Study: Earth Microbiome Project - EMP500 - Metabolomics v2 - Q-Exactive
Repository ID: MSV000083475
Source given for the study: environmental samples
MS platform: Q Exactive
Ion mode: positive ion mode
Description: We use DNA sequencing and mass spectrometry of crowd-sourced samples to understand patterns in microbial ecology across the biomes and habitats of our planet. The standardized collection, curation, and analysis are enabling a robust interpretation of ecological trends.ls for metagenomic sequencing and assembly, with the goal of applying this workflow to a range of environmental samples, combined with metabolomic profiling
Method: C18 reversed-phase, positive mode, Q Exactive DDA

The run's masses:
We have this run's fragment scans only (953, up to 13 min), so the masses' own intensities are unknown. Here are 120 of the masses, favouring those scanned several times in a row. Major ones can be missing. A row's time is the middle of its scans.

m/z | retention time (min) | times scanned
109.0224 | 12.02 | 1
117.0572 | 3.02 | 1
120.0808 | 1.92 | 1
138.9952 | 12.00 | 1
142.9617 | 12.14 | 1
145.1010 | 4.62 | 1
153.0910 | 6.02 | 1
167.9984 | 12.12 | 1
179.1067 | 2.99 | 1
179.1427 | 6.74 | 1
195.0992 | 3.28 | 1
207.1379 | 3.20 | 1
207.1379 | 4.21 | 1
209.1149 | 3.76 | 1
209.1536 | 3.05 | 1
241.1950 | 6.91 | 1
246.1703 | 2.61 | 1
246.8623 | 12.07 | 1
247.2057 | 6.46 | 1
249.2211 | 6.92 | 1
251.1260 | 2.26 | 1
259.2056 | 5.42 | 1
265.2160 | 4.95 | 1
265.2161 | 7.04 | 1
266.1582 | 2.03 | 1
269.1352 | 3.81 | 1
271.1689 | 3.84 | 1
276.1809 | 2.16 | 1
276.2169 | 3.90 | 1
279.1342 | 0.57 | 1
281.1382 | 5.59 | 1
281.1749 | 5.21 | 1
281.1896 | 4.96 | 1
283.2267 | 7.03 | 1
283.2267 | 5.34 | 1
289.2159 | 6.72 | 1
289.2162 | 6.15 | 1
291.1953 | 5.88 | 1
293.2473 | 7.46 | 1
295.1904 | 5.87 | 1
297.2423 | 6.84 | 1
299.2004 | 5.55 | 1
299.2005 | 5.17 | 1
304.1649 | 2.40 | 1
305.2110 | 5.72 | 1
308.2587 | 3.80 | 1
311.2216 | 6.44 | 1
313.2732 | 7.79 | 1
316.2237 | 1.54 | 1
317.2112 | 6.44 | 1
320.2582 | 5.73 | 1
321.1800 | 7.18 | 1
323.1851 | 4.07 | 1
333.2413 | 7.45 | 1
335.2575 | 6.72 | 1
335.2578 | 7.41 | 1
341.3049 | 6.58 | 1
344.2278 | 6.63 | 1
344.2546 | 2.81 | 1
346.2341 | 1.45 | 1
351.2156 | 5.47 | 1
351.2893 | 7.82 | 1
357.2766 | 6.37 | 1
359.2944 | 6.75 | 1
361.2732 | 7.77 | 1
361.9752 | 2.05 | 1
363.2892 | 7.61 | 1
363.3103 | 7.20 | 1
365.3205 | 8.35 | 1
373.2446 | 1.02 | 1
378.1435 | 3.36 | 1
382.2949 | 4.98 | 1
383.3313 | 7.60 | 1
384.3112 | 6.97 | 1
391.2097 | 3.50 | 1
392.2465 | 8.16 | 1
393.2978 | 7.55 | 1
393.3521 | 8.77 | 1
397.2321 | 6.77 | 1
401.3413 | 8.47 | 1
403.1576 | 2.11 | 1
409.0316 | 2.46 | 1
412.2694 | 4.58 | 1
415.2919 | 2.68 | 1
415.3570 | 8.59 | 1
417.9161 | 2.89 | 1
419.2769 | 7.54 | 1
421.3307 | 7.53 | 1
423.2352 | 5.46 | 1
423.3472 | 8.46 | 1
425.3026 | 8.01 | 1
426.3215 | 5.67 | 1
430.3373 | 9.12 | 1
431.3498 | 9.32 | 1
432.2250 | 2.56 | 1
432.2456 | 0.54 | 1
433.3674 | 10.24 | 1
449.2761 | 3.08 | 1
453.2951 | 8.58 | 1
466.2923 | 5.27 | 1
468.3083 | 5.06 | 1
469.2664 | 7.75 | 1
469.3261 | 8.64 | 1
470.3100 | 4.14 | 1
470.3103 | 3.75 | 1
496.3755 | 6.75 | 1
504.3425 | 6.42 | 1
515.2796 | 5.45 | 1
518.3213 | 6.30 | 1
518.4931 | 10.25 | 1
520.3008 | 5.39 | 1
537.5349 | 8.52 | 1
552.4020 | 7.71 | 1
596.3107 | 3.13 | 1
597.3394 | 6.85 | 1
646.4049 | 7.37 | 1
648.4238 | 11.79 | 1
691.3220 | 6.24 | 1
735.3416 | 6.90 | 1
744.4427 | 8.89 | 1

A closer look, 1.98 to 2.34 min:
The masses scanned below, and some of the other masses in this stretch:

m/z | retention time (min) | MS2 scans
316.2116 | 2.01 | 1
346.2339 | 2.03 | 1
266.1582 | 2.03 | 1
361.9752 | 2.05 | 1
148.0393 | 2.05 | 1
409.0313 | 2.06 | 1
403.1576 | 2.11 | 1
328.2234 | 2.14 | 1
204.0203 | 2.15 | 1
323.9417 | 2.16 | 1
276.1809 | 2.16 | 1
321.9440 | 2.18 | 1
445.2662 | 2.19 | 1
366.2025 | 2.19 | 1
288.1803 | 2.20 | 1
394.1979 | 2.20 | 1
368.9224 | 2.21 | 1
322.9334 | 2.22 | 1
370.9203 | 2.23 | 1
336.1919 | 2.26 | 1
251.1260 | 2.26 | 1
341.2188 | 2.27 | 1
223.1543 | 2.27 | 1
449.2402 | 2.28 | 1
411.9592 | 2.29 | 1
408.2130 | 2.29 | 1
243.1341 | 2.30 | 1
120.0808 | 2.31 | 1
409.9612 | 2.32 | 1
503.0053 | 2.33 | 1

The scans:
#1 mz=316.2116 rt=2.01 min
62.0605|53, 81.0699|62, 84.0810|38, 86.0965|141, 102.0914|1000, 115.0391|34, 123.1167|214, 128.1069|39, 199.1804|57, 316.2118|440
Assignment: Ion C16H30NO5+, likely [M+H]+ of C16H29NO5; structure open. Likely class: Fatty Acyls.
Candidates for C16H29NO5 [M+H]+, with the chance of each:
  COC(=O)CCC(=O)OCCN1C(C)(C)CC(O)CC1(C)C 0.10
  CC1(C)CC(OC(=O)CCCC(=O)O)CC(C)(C)N1CCO (in silico) 0.04
  COC(=O)CCC(=O)OC1CC(C)(C)N(CCO)C(C)(C)C1 (in silico) 0.04
  none of these 0.82
Assigned peaks:
  316.2118 = C16H30NO5+ precursor
  123.1167 = C9H15+
  102.0914 = C5H12NO+
  86.0965 = C5H12N+
  81.0699 = C6H9+
  62.0605 = C2H8NO+

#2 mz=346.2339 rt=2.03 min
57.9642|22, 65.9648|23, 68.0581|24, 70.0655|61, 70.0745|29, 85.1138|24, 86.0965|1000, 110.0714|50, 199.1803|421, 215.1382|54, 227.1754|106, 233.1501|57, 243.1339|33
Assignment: Ion C16H32N3O5+, likely [M+H]+ of C16H31N3O5; structure open.
Assigned peaks:
  233.1501 = C10H21N2O4+
  227.1754 = C12H23N2O2+
  215.1382 = C10H19N2O3+
  199.1803 = C11H23N2O+
  110.0714 = C5H8N3+
  86.0965 = C5H12N+
  70.0655 = C4H8N+

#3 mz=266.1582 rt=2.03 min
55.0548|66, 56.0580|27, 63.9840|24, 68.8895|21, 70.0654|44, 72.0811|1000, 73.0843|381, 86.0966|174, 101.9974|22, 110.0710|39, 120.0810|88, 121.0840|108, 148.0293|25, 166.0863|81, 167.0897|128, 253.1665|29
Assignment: Tentatively Valylphenylalanine, CC(C)C(N)C(=O)NC(Cc1ccccc1)C(=O)O or a related isomer (C14H20N2O3, [M+H]+). What was isolated is the M+1 isotope of that ion.

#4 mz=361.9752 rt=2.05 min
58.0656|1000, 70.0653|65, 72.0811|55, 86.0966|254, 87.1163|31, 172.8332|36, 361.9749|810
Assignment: Ion C13H18Br2NO+, likely [M+H]+ of C13H17Br2NO; structure open.
Assigned peaks:
  361.9749 = C13H18Br2NO+ precursor
  86.0966 = C5H12N+
  72.0811 = C4H10N+
  70.0653 = C4H8N+
  58.0656 = C3H8N+

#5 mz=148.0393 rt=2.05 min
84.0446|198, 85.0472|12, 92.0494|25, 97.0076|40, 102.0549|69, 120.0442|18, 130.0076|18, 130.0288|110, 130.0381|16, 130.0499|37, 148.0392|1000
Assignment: Ion formula C8H6NO2+; adduct and structure open.

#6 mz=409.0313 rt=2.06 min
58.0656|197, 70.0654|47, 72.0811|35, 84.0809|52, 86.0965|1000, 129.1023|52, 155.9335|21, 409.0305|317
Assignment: Formula candidates: C18H19BrClN2O2+, score 0.72; C20H13N2O4S2+, score 0.21. The first would be C18H18BrClN2O2 as [M+H]+. Under C18H19BrClN2O2+: assigned ions: 129.1023 C6H13N2O+, 86.0965 C5H12N+, 84.0809 C5H10N+, 70.0654 C4H8N+, 58.0656 C3H8N+. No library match.

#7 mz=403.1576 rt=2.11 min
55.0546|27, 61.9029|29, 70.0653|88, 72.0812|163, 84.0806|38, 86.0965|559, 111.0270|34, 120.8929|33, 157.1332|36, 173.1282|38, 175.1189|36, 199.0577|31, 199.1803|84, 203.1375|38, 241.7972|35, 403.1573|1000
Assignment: By mass alone: 173.1282 C8H17N2O2+, 157.1332 C8H17N2O+, 86.0965 C5H12N+, 84.0806 C5H10N+, 72.0812 C4H10N+, 70.0653 C4H8N+. No formula scored well. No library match.

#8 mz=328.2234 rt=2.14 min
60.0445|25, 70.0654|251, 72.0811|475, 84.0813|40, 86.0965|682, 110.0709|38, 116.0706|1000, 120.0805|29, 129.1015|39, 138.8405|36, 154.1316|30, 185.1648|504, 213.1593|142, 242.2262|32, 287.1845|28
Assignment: Ion C16H30N3O4+, likely [M+H]+ of C16H29N3O4; structure open.
Candidates for C16H29N3O4 [M+H]+, with the chance of each:
  Ile-Val-Pro, CCC(C)C(N)C(=O)NC(C(=O)N1CCCC1C(=O)O)C(C)C 0.10
  Val-Ile-Pro, CCC(C)C(NC(=O)C(N)C(C)C)C(=O)N1CCCC1C(=O)O 0.08
  Leu-Val-Pro, CC(C)CC(N)C(=O)NC(C(=O)N1CCCC1C(=O)O)C(C)C 0.06
  Val-Leu-Pro, CC(C)CC(NC(=O)C(N)C(C)C)C(=O)N1CCCC1C(=O)O 0.04
  none of these 0.72
Assigned peaks:
  213.1593 = C11H21N2O2+
  185.1648 = C10H21N2O+
  116.0706 = C5H10NO2+
  86.0965 = C5H12N+
  72.0811 = C4H10N+
  70.0654 = C4H8N+

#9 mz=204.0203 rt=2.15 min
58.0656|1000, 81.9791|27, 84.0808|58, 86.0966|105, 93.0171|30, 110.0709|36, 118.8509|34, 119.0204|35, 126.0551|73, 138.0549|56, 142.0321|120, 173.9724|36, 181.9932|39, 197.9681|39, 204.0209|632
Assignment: By mass alone: 126.0551 C6H8NO2+. No formula scored well. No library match.

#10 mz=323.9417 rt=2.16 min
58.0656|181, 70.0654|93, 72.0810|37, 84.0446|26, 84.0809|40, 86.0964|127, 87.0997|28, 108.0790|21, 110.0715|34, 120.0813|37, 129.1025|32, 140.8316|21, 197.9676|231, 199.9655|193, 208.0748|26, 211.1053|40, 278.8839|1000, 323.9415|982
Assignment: Likely inorganic or metal-containing ion.

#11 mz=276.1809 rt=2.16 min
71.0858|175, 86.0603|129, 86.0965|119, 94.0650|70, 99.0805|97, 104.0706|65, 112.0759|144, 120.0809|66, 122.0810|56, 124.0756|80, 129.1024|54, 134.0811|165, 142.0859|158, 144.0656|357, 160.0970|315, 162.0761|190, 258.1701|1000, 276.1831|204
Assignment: Ion C13H26NO5+, likely [M+H]+ of C13H25NO5; structure open.
Assigned peaks:
  276.1831 = C13H26NO5+ precursor
  258.1701 = C13H24NO4+
  162.0761 = C6H12NO4+
  160.0970 = C7H14NO3+
  144.0656 = C6H10NO3+
  142.0859 = C7H12NO2+
  134.0811 = C5H12NO3+
  124.0756 = C7H10NO+
  122.0810 = C4H12NO3+
  120.0809 = C8H10N+
  112.0759 = C6H10NO+
  104.0706 = C4H10NO2+
  99.0805 = C6H11O+
  94.0650 = C6H8N+
  86.0965 = C5H12N+
  86.0603 = C4H8NO+
  71.0858 = C5H11+

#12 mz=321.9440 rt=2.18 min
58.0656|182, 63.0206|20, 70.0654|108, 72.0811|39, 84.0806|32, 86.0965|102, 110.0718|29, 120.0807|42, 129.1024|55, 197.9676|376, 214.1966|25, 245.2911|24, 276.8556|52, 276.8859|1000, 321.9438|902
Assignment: Ion C10H14Br2NO+, likely [M+H]+ of C10H13Br2NO; structure open.
Candidates for C10H13Br2NO [M+H]+, with the chance of each:
  2,6-dibromo-4-[2-(dimethylamino)ethyl]phenol, CN(C)CCc1cc(Br)c(O)c(Br)c1 0.31
  none of these 0.69
Assigned peaks:
  321.9438 = C10H14Br2NO+ precursor
  276.8859 = C8H7Br2O+
  197.9676 = C8H7BrO+•
  120.0807 = C8H10N+
  86.0965 = C5H12N+
  70.0654 = C4H8N+
  58.0656 = C3H8N+

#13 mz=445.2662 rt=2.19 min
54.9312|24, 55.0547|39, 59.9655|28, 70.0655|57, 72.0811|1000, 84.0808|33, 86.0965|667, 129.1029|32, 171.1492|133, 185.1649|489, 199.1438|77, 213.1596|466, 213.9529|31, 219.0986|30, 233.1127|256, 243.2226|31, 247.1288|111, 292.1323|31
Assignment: Ion C20H37N4O7+, likely [M+H]+ of C20H36N4O7; structure open.
Candidates for C20H36N4O7 [M+H]+, with the chance of each:
  CC(C)CC(N)C(=O)NC(C(=O)NC(C(=O)NC(CC(=O)O)C(=O)O)C(C)C)C(C)C (in silico) 0.09
  CC(C)CC(NC(=O)C(N)C(C)C)C(=O)NC(C(=O)NC(CC(=O)O)C(=O)O)C(C)C (in silico) 0.04
  none of these 0.87
Assigned peaks:
  247.1288 = C10H19N2O5+
  233.1127 = C9H17N2O5+
  213.1596 = C11H21N2O2+
  199.1438 = C10H19N2O2+
  185.1649 = C10H21N2O+
  171.1492 = C9H19N2O+
  86.0965 = C5H12N+
  72.0811 = C4H10N+
  70.0655 = C4H8N+

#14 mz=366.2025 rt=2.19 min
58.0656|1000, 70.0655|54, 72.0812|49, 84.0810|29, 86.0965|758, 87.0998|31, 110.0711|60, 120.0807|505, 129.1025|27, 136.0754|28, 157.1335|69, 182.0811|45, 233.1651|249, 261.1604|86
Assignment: Tentatively Phe-Leu-Ser, CC(C)CC(NC(=O)C(N)Cc1ccccc1)C(=O)NC(CO)C(=O)O or a related isomer (C18H27N3O5, [M+H]+).
Candidates for C18H27N3O5 [M+H]+, with the chance of each:
  Phe-Ile-Ser, CCC(C)C(NC(=O)C(N)Cc1ccccc1)C(=O)NC(CO)C(=O)O 0.17
  Phe-Leu-Ser, CC(C)CC(NC(=O)C(N)Cc1ccccc1)C(=O)NC(CO)C(=O)O 0.17
  Leu-Phe-Ser, CC(C)CC(N)C(=O)NC(Cc1ccccc1)C(=O)NC(CO)C(=O)O 0.03
  none of these 0.63
Assigned peaks:
  261.1604 = C15H21N2O2+
  233.1651 = C14H21N2O+
  182.0811 = C9H12NO3+
  157.1335 = C8H17N2O+
  120.0807 = C8H10N+
  110.0711 = C5H8N3+
  86.0965 = C5H12N+
  72.0812 = C4H10N+
  70.0655 = C4H8N+
  58.0656 = C3H8N+

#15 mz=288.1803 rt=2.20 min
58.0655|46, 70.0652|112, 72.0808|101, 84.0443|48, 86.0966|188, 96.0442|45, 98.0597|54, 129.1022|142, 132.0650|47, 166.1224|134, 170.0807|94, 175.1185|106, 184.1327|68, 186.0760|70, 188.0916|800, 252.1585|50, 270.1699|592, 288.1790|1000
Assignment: Ion formula C14H26NO5+; adduct and structure open.
Assigned peaks:
  288.1790 = C14H26NO5+ precursor
  270.1699 = C14H24NO4+
  252.1585 = C14H22NO3+
  188.0916 = C8H14NO4+
  186.0760 = C8H12NO4+
  184.1327 = C10H18NO2+
  170.0807 = C8H12NO3+
  166.1224 = C10H16NO+
  132.0650 = C5H10NO3+
  98.0597 = C5H8NO+
  96.0442 = C5H6NO+
  86.0966 = C5H12N+
  84.0443 = C4H6NO+
  72.0808 = C4H10N+
  70.0652 = C4H8N+
  58.0655 = C3H8N+

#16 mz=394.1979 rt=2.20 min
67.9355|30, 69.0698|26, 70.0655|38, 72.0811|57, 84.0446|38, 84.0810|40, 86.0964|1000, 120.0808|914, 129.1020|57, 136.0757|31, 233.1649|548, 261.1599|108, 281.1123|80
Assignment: Tentatively Ile-Phe-Asp, CCC(C)C(N)C(=O)NC(Cc1ccccc1)C(=O)NC(CC(=O)O)C(=O)O or a related isomer (C19H27N3O6, [M+H]+).
Assigned peaks:
  281.1123 = C13H17N2O5+
  261.1599 = C15H21N2O2+
  233.1649 = C14H21N2O+
  129.1020 = C6H13N2O+
  120.0808 = C8H10N+
  86.0964 = C5H12N+
  72.0811 = C4H10N+

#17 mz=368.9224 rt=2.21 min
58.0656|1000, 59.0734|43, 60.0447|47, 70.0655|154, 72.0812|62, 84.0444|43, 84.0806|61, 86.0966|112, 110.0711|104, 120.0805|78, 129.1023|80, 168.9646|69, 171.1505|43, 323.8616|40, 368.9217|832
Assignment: By mass alone: 129.1023 C6H13N2O+, 120.0805 C8H10N+, 110.0711 C5H8N3+, 86.0966 C5H12N+, 84.0806 C5H10N+, 72.0812 C4H10N+, 70.0655 C4H8N+. No formula scored well. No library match.

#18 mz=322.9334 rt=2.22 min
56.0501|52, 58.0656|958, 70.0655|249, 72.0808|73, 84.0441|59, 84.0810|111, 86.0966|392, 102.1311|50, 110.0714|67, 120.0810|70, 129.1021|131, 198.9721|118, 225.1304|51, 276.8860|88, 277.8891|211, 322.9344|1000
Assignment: By mass alone: 120.0810 C8H10N+, 110.0714 C5H8N3+, 86.0966 C5H12N+, 84.0810 C5H10N+, 84.0441 C4H6NO+, 72.0808 C4H10N+, 70.0655 C4H8N+. No formula scored well. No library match.

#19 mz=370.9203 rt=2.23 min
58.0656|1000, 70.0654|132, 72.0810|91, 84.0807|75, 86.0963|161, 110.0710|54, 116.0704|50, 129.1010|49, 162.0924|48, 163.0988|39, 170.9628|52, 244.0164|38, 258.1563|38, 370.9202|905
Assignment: By mass alone: 116.0704 C5H10NO2+, 110.0710 C5H8N3+, 86.0963 C5H12N+, 84.0807 C5H10N+, 72.0810 C4H10N+, 70.0654 C4H8N+. No formula scored well. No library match.

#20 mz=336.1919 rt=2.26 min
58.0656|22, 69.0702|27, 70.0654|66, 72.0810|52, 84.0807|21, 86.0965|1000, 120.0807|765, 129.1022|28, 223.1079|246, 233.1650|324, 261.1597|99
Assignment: Tentatively Leu-Phe-Gly, CC(C)CC(N)C(=O)NC(Cc1ccccc1)C(=O)NCC(=O)O or a related isomer (C17H25N3O4, [M+H]+).
Candidates for C17H25N3O4 [M+H]+, with the chance of each:
  Leu-Phe-Gly, CC(C)CC(N)C(=O)NC(Cc1ccccc1)C(=O)NCC(=O)O 0.38
  Ile-Phe-Gly, CCC(C)C(N)C(=O)NC(Cc1ccccc1)C(=O)NCC(=O)O 0.07
  none of these 0.55
Assigned peaks:
  261.1597 = C15H21N2O2+
  233.1650 = C14H21N2O+
  223.1079 = C11H15N2O3+
  120.0807 = C8H10N+
  86.0965 = C5H12N+
  72.0810 = C4H10N+
  70.0654 = C4H8N+

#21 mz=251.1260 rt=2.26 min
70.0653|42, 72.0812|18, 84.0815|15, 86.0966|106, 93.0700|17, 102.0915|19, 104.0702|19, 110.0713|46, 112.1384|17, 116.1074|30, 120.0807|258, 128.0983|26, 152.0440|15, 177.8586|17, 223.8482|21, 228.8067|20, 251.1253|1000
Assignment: By mass alone: 120.0807 C8H10N+, 116.1074 C6H14NO+, 110.0713 C5H8N3+, 104.0702 C4H10NO2+, 102.0915 C5H12NO+, 93.0700 C7H9+, 86.0966 C5H12N+, 72.0812 C4H10N+, 70.0653 C4H8N+. No formula scored well. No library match.

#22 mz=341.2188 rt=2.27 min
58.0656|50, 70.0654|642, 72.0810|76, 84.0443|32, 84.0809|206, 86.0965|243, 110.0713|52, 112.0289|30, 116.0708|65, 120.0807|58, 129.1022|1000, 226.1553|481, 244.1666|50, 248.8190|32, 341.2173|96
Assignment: prolylprolyllysine, NCCCCC(NC(=O)C1CCCN1C(=O)C1CCCN1)C(=O)O or a close isomer (C16H28N4O4, [M+H]+). Likely class: Polypeptides.
Assigned peaks:
  341.2173 = C16H29N4O4+ precursor
  226.1553 = C11H20N3O2+
  129.1022 = C6H13N2O+
  120.0807 = C8H10N+
  116.0708 = C5H10NO2+
  110.0713 = C5H8N3+
  86.0965 = C5H12N+
  84.0809 = C5H10N+
  72.0810 = C4H10N+
  70.0654 = C4H8N+
  58.0656 = C3H8N+

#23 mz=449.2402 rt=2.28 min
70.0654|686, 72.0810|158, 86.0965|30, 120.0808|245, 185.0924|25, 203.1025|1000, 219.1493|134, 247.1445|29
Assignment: Ion C22H33N4O6+, likely [M+H]+ of C22H32N4O6; structure open. Likely class: Polypeptides.
Candidates for C22H32N4O6 [M+H]+, with the chance of each:
  CC(C)C(N)C(=O)NC(Cc1ccccc1)C(=O)N1CCCC1C(=O)NC(CO)C(=O)O (in silico) 0.21
  none of these 0.79
Assigned peaks:
  219.1493 = C13H19N2O+
  203.1025 = C8H15N2O4+
  120.0808 = C8H10N+
  72.0810 = C4H10N+
  70.0654 = C4H8N+

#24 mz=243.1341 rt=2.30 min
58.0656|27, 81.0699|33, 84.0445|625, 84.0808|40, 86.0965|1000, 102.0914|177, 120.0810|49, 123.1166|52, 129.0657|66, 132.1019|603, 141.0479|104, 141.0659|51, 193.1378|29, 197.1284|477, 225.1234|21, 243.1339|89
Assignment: Ion formula C11H19N2O4+; adduct and structure open. Likely class: Carboxylic acids and derivatives.
Candidates, with the chance of each:
  Pyroglutamylleucine, CC(C)CC(NC(=O)C1CCC(=O)N1)C(=O)O as [M+H]+ 0.22
  CC(C)CC1NC(=O)C(CCC(=O)O)NC1=O as [M+H]+ 0.11
  Glu-Leu, CC(C)CC(NC(=O)C(N)CCC(=O)O)C(=O)O as [M+H-H2O]+ 0.06
  PyroglutamylIsoleucine, CCC(C)C(NC(=O)C1CCC(=O)N1)C(=O)O as [M+H]+ 0.04
  none of these 0.57
Assigned peaks:
  243.1339 = C11H19N2O4+ precursor
  197.1284 = C10H17N2O2+
  141.0659 = C6H9N2O2+
  132.1019 = C6H14NO2+
  129.0657 = C5H9N2O2+
  123.1166 = C9H15+
  120.0810 = C8H10N+
  102.0914 = C5H12NO+
  86.0965 = C5H12N+
  84.0445 = C4H6NO+

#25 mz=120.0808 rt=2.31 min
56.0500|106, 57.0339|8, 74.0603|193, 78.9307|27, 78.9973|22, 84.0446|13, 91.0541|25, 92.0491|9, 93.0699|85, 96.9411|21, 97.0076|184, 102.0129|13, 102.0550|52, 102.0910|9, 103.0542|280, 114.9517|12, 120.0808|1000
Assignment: Ion formula C8H10N+; adduct and structure open. Possibly formed in the source.
Assigned peaks:
  120.0808 = C8H10N+ precursor
  103.0542 = C8H7+
  93.0699 = C7H9+
  91.0541 = C7H7+
  56.0500 = C3H6N+

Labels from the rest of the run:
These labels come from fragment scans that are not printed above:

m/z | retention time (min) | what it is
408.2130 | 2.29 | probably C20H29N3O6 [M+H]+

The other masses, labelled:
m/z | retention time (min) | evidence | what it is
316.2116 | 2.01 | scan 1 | probably C16H29NO5 [M+H]+
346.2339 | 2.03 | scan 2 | probably C16H31N3O5 [M+H]+
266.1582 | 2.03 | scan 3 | perhaps an isotope peak of C14H21N2O3+
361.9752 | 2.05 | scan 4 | probably C13H17Br2NO [M+H]+
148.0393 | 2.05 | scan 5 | probably C8H6NO2+
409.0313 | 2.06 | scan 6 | unlabelled
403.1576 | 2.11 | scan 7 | unlabelled
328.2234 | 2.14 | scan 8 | probably C16H29N3O4 [M+H]+
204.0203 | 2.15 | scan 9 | unlabelled
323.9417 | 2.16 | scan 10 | probably an inorganic or metal-containing ion
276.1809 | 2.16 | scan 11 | probably C13H25NO5 [M+H]+
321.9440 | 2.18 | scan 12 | probably C10H13Br2NO [M+H]+
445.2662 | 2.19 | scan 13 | probably C20H36N4O7 [M+H]+
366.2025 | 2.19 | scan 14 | tentatively Phe-Leu-Ser or an isomer, C18H27N3O5 [M+H]+
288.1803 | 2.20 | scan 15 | C14H26NO5+
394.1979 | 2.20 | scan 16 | tentatively Ile-Phe-Asp or an isomer, C19H27N3O6 [M+H]+
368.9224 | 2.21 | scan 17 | unlabelled
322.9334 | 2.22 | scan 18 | unlabelled
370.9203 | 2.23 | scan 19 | unlabelled
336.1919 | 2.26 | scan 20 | tentatively Leu-Phe-Gly or an isomer, C17H25N3O4 [M+H]+
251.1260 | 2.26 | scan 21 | unlabelled
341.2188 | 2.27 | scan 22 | prolylprolyllysine or an isomer, C16H28N4O4 [M+H]+
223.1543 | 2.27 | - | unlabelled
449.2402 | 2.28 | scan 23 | probably C22H32N4O6 [M+H]+
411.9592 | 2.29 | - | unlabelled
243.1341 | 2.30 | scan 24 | C11H19N2O4+
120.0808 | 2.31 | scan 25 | C8H10N+
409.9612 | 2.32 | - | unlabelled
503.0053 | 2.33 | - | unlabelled